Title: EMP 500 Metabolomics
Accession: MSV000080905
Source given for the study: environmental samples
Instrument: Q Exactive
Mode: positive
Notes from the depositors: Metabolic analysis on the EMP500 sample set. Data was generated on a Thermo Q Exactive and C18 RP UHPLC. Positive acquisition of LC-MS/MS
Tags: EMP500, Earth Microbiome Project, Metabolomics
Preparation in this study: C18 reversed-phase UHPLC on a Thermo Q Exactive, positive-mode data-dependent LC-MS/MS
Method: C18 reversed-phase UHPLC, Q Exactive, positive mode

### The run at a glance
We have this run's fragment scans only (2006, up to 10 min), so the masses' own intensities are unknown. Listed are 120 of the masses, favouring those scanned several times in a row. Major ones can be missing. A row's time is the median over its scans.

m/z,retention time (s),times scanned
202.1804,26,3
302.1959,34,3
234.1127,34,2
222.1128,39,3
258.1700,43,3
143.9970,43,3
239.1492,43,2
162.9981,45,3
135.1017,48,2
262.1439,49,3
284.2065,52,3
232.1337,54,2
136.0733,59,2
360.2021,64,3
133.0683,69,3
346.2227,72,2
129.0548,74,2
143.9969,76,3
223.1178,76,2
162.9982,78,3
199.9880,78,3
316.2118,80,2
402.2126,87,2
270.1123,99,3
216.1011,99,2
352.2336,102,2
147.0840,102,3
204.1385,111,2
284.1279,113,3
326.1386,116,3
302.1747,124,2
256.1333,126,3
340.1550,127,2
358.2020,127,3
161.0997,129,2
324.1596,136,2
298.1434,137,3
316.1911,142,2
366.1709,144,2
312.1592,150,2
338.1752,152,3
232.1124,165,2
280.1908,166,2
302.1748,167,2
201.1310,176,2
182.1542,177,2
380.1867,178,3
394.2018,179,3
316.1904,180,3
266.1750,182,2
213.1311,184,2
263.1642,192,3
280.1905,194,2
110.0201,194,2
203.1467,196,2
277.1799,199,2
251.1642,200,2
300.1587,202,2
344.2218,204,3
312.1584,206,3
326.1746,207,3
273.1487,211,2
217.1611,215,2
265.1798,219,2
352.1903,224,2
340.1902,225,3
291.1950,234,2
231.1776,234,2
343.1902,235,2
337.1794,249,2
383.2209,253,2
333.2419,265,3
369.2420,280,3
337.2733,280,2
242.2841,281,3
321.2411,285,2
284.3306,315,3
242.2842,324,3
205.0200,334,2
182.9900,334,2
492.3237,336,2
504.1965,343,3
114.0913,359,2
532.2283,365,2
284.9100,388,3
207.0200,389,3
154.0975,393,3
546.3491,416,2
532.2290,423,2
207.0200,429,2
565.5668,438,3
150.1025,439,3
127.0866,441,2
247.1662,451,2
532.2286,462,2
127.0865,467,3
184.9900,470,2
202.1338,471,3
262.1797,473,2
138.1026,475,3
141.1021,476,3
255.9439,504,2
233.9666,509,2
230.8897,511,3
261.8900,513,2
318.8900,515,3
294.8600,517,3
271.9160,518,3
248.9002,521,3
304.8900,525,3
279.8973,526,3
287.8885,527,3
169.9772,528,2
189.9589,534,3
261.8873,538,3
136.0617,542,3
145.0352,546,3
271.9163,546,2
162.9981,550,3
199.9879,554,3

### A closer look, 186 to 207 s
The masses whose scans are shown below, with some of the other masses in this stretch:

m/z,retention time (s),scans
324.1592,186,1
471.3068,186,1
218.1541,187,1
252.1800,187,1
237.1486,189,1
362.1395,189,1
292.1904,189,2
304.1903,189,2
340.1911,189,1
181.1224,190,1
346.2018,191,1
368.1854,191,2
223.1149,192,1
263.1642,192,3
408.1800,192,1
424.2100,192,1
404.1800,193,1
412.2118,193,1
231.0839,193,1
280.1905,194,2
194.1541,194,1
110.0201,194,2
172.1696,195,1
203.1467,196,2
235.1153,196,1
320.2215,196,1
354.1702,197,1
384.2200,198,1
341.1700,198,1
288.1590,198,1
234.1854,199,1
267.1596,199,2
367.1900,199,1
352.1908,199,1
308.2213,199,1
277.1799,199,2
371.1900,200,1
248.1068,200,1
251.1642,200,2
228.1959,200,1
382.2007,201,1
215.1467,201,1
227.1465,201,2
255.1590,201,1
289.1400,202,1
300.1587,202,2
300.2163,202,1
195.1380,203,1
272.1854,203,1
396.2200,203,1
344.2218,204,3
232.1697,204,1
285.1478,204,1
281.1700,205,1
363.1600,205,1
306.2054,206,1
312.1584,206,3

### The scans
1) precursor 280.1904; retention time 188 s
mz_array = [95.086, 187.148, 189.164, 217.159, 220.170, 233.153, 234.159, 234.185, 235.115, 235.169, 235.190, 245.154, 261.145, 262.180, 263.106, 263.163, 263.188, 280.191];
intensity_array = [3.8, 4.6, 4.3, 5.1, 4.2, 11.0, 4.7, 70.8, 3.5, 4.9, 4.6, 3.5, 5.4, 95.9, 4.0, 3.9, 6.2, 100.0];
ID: Ion C16H26NO3+, likely [M+H]+ of C16H25NO3; structure open. Confidence 0.71.

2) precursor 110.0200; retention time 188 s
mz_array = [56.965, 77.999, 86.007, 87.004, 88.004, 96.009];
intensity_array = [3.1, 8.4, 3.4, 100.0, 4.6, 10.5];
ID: Likely inorganic or metal-containing ion. This scan alone may not settle the call. Confidence 0.77.

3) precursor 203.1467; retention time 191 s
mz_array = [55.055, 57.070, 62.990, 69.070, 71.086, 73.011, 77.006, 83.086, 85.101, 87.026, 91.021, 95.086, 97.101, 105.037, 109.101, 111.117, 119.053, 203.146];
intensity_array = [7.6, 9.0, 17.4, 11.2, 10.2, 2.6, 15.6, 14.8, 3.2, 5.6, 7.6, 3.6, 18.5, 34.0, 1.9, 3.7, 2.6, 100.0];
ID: Ion C11H23OS+, likely [M+H]+ of C11H22OS; structure open. Confidence 0.74.

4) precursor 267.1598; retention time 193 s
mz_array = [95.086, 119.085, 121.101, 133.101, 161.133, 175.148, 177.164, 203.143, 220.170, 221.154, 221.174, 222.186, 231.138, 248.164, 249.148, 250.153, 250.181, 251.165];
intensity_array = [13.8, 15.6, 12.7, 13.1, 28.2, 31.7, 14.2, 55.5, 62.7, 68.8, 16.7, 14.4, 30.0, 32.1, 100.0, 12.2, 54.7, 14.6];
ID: Assigned ions: 249.148 C15H21O3+, 231.138 C15H19O2+, 221.154 C14H21O2+, 203.143 C14H19O+, 175.148 C13H19+, 161.133 C12H17+. Composition C15H23O4+; not identified further. Confidence 1.00.

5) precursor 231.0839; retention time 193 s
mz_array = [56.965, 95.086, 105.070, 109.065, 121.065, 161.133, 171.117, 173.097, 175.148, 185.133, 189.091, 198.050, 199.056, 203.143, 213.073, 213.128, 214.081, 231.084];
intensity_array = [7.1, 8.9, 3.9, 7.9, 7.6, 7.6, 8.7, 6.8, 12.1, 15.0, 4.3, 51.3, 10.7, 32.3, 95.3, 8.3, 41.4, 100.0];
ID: Precursor loses H2O to 213.073. Ion C14H15OS+, likely [M+H]+ of C14H14OS; structure open. This scan alone may not settle the call. Confidence 0.82.

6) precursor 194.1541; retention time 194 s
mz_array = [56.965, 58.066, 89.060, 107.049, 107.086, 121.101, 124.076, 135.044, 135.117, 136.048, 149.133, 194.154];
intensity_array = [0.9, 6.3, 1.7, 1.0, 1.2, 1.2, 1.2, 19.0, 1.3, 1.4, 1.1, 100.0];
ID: Ion C12H20NO+, likely [M+H]+ of C12H19NO; structure open.

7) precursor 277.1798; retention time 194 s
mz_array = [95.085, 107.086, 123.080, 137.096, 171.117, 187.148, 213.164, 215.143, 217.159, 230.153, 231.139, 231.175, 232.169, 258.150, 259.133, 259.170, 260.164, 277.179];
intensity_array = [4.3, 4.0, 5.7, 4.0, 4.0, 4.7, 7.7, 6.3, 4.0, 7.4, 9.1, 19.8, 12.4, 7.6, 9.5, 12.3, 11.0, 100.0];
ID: Precursor loses H2O to 259.170, CH2O2 to 231.175, C2H6O to 231.139, CH2O2 + H2O to 213.164. Fragment formulas: 259.170 C17H23O2+, 231.175 C16H23O+, 231.139 C15H19O2+, 213.164 C16H21+. Ion C17H25O3+, likely [M+H]+ of C17H24O3; structure open. Confidence 0.88.

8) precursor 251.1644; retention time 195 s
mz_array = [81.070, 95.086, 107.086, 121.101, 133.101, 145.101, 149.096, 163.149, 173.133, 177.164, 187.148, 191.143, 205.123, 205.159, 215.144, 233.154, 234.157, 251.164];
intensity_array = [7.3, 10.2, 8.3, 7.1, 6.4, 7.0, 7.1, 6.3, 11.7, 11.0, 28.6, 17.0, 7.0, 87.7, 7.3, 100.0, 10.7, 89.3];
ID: Ion C15H23O3+, likely [M+H]+ of C15H22O3; structure open. Confidence 0.86.

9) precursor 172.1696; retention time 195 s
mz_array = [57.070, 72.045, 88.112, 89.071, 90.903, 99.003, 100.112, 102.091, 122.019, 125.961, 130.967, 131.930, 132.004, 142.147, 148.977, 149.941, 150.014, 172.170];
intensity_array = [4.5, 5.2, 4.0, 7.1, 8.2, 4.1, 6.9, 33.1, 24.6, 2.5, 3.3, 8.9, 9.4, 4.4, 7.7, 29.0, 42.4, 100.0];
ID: Peaks explained: 102.091 C5H12NO+, 100.112 C6H14N+, 72.045 C3H6NO+, 57.070 C4H9+. Ion C10H22NO+, likely [M+H]+ of C10H21NO; structure open.

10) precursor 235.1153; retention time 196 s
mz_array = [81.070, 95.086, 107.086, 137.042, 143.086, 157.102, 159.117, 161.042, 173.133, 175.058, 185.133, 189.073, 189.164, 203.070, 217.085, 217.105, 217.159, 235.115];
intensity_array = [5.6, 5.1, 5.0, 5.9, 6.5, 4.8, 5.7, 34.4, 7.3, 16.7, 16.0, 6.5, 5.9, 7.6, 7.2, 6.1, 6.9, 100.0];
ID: Composition C14H19OS+; not identified further. Confidence 0.93.

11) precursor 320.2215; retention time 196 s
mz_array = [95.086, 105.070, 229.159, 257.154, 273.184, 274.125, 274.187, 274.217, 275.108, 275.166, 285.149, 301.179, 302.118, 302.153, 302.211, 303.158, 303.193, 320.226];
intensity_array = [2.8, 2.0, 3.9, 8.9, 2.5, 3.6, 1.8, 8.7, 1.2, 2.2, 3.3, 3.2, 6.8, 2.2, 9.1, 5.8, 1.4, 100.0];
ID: Precursor loses H2O to 302.211, CH2O2 to 274.217, C3H9NO2 to 229.159. Small ions: 105.070 C8H9+, 95.086 C7H11+. Candidate ion formulas, none certain: C19H30NO3+ 0.88. The first would be C19H29NO3 as [M+H]+. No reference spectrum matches.

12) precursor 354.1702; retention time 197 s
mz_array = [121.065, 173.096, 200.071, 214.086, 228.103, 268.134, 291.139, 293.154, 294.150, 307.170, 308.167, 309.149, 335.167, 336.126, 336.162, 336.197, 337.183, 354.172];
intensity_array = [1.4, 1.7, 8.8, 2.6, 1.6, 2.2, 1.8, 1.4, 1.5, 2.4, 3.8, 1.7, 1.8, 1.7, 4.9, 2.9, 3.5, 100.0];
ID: Assigned ions: 336.162 C21H22NO3+, 291.139 C20H19O2+, 268.134 C17H18NO2+, 214.086 C13H12NO2+, 200.071 C12H10NO2+, 173.096 C12H13O+. Composition C21H24NO4+; not identified further. Confidence 0.91.

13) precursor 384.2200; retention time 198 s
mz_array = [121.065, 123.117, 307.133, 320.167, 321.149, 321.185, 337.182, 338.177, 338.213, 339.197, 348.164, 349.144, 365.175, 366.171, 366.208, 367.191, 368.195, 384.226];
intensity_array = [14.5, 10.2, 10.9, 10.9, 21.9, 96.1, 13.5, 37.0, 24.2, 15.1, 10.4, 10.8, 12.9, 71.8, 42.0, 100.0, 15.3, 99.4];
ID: Precursor loses H2O to 366.208. Small ions: 123.117 C9H15+. No confident formula. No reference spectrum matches.

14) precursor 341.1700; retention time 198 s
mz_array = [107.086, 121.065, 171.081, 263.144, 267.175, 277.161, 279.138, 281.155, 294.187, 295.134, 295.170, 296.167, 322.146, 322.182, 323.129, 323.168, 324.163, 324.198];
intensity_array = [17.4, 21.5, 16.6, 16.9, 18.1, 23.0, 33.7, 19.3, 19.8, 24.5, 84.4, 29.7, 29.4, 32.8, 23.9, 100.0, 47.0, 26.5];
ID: Small ions: 121.065 C8H9O+, 107.086 C8H11+. No confident formula. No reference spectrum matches.

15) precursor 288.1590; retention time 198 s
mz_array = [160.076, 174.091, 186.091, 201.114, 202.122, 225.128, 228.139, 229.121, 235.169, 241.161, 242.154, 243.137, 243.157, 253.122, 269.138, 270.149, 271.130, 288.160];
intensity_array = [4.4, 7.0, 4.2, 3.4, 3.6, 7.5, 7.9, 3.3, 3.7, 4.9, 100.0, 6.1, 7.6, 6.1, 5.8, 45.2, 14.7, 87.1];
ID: Ion C17H22NO3+, likely [M+H]+ of C17H21NO3; structure open. Confidence 0.85.

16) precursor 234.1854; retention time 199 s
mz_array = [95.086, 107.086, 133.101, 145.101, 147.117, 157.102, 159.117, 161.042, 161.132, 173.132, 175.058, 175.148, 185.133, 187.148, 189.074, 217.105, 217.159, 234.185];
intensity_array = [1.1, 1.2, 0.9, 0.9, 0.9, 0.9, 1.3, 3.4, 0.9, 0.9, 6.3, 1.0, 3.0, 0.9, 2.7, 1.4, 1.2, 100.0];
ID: Precursor loses NH3 to 217.159. Tentative composition C15H24NO+. Confidence 0.87.

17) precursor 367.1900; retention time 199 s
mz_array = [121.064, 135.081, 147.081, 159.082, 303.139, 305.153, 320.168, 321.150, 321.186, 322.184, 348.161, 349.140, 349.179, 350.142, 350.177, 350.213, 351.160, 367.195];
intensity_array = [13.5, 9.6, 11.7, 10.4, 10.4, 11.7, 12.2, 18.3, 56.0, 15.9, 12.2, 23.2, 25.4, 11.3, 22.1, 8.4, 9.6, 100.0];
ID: Precursor loses H2O to 349.179, CH2O2 to 321.186, C2H6O to 321.150. Small ions: 135.081 C9H11O+. No confident formula. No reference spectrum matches.

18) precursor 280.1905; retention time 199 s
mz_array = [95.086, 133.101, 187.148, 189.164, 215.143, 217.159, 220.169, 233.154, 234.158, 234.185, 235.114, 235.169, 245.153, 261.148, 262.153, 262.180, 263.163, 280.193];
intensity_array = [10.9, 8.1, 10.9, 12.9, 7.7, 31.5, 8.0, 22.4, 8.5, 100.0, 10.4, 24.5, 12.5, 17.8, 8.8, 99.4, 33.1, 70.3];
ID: Peaks explained: 262.180 C16H24NO2+, 235.169 C15H23O2+, 234.185 C15H24NO+, 233.154 C15H21O2+, 217.159 C15H21O+, 189.164 C14H21+. Composition C16H26NO3+; not identified further. Confidence 0.99.

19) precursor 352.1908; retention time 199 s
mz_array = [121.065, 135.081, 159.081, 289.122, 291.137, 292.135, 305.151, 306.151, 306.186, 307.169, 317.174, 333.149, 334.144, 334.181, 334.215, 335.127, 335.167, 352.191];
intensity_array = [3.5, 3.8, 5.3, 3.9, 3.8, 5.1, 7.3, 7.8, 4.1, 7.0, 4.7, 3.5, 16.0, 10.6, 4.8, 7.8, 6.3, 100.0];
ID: Precursor loses H2O to 334.181, CH3NO to 307.169, CH2O2 to 306.186, C2H6O to 306.151. Tentative composition C20H27NNaO3+. This ion alone may not settle the call.

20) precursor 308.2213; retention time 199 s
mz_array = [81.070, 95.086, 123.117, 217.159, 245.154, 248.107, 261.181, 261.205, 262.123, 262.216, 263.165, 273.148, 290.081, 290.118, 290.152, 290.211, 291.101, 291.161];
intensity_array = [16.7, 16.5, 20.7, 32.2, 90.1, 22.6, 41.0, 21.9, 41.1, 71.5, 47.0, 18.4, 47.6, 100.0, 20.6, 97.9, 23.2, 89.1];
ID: Precursor loses H2O to 290.211, C2H7N to 263.165, CH2O2 to 262.216, C3H9NO2 to 217.159. Small ions: 123.117 C9H15+, 95.086 C7H11+, 81.070 C6H9+. No confident formula. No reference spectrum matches.

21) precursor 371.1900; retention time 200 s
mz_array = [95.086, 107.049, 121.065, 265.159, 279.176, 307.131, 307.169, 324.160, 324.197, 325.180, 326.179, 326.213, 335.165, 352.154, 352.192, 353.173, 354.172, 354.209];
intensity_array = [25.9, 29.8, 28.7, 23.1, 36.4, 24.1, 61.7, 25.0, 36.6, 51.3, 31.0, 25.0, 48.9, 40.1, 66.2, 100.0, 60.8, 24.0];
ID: Small ions: 121.065 C8H9O+, 95.086 C7H11+. No confident formula. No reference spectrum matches.

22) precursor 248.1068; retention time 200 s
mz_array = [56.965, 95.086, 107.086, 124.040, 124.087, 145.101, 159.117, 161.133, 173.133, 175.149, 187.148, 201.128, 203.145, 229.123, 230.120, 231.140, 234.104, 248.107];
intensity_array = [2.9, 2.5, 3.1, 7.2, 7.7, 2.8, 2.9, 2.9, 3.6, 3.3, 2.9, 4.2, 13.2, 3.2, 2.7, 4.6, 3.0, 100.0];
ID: Small ions: 173.133 C13H17+, 107.086 C8H11+, 95.086 C7H11+. No confident formula. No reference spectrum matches.

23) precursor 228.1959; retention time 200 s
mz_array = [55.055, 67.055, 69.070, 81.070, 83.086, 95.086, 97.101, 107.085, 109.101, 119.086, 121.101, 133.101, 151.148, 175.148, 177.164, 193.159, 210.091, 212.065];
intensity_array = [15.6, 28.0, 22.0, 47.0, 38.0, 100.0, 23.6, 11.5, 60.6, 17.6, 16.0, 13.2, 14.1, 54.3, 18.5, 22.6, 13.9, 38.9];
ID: Composition C13H26NO2+; not identified further. Confidence 1.00.

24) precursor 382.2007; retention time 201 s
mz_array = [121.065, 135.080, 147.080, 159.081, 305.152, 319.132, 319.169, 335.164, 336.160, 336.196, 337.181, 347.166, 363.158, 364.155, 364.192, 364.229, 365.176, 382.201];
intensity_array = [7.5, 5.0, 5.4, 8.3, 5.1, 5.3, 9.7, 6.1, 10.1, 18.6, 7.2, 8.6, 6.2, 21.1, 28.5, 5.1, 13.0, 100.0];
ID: Precursor loses NH3 to 365.176, CH2O2 to 336.196, C2H6O to 336.160. Tentative composition C23H28NO4+. Confidence 0.77.

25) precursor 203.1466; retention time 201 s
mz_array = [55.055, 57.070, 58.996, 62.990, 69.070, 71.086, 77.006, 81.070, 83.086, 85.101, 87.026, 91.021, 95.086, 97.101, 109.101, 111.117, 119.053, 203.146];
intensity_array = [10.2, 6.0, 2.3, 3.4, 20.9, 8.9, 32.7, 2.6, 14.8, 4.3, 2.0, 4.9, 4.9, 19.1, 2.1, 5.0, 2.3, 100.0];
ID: Ion C11H23OS+, likely [M+H]+ of C11H22OS; structure open. Confidence 0.76.

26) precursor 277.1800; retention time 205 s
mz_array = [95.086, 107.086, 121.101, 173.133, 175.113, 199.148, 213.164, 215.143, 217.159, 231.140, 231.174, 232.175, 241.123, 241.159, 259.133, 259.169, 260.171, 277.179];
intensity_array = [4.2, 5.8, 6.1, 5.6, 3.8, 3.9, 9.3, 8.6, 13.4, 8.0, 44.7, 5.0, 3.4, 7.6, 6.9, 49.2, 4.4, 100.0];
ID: Level 3: related to the [M+H]+ ion of Steviol, C=C1CC23CCC4C(C)(C(=O)O)CCCC4(C)C2CCC1(O)C3, with -C3H6 (-42.0470 Da). Likely C17H24O3, observed as [M+H]+. The formula is firmer than the structure.

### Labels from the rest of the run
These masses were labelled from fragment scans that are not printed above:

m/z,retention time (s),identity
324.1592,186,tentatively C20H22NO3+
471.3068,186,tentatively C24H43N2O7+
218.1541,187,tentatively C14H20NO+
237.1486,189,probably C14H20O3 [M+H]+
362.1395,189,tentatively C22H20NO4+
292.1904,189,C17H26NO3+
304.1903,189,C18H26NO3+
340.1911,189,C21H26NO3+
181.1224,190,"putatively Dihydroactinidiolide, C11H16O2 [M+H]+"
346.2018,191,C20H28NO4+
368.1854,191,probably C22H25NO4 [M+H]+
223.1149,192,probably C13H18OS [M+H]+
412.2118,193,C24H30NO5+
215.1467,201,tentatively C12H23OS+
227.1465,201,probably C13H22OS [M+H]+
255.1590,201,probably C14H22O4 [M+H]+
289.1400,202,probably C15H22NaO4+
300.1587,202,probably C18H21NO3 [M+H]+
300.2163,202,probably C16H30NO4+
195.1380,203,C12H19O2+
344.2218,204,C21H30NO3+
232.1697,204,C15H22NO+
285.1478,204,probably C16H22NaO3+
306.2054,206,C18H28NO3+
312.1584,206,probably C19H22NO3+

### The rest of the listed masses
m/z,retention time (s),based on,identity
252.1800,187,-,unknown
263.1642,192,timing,probably [M+H-NH3]+ of the molecule that gives 280.1905 (C16H25NO3)
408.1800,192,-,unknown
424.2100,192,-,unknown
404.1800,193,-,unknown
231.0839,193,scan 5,probably C14H14OS [M+H]+
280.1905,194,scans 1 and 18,probably C16H25NO3 [M+H]+
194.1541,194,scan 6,probably C12H19NO [M+H]+
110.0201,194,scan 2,probably an inorganic or metal-containing ion
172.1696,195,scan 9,probably C10H21NO [M+H]+
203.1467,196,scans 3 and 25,probably C11H22OS [M+H]+
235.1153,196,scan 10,C14H19OS+
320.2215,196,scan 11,unknown
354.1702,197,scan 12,C21H24NO4+
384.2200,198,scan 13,unknown
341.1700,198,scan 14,unknown
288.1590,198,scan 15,probably C17H21NO3 [M+H]+
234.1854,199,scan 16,tentatively C15H24NO+
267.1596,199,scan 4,C15H23O4+
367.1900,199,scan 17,unknown
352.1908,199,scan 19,tentatively C20H27NNaO3+
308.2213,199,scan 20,unknown
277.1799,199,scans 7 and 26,probably C17H24O3 [M+H]+
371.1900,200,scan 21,unknown
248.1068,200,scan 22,unknown
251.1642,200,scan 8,probably C15H22O3 [M+H]+
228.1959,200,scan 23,C13H26NO2+
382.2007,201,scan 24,tentatively C23H28NO4+
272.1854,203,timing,probably [M+NH4]+ of the molecule that gives 255.1590 (C14H22O4)
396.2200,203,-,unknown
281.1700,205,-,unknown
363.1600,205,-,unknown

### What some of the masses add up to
- At 194 s, 2 masses probably come from one molecule, C16H25NO3: 280.1905 [M+H]+ and 263.1642 [M+H-NH3]+.
- At 201 s, 2 masses probably come from one molecule, C14H22O4: 255.1590 [M+H]+ and 272.1854 [M+NH4]+.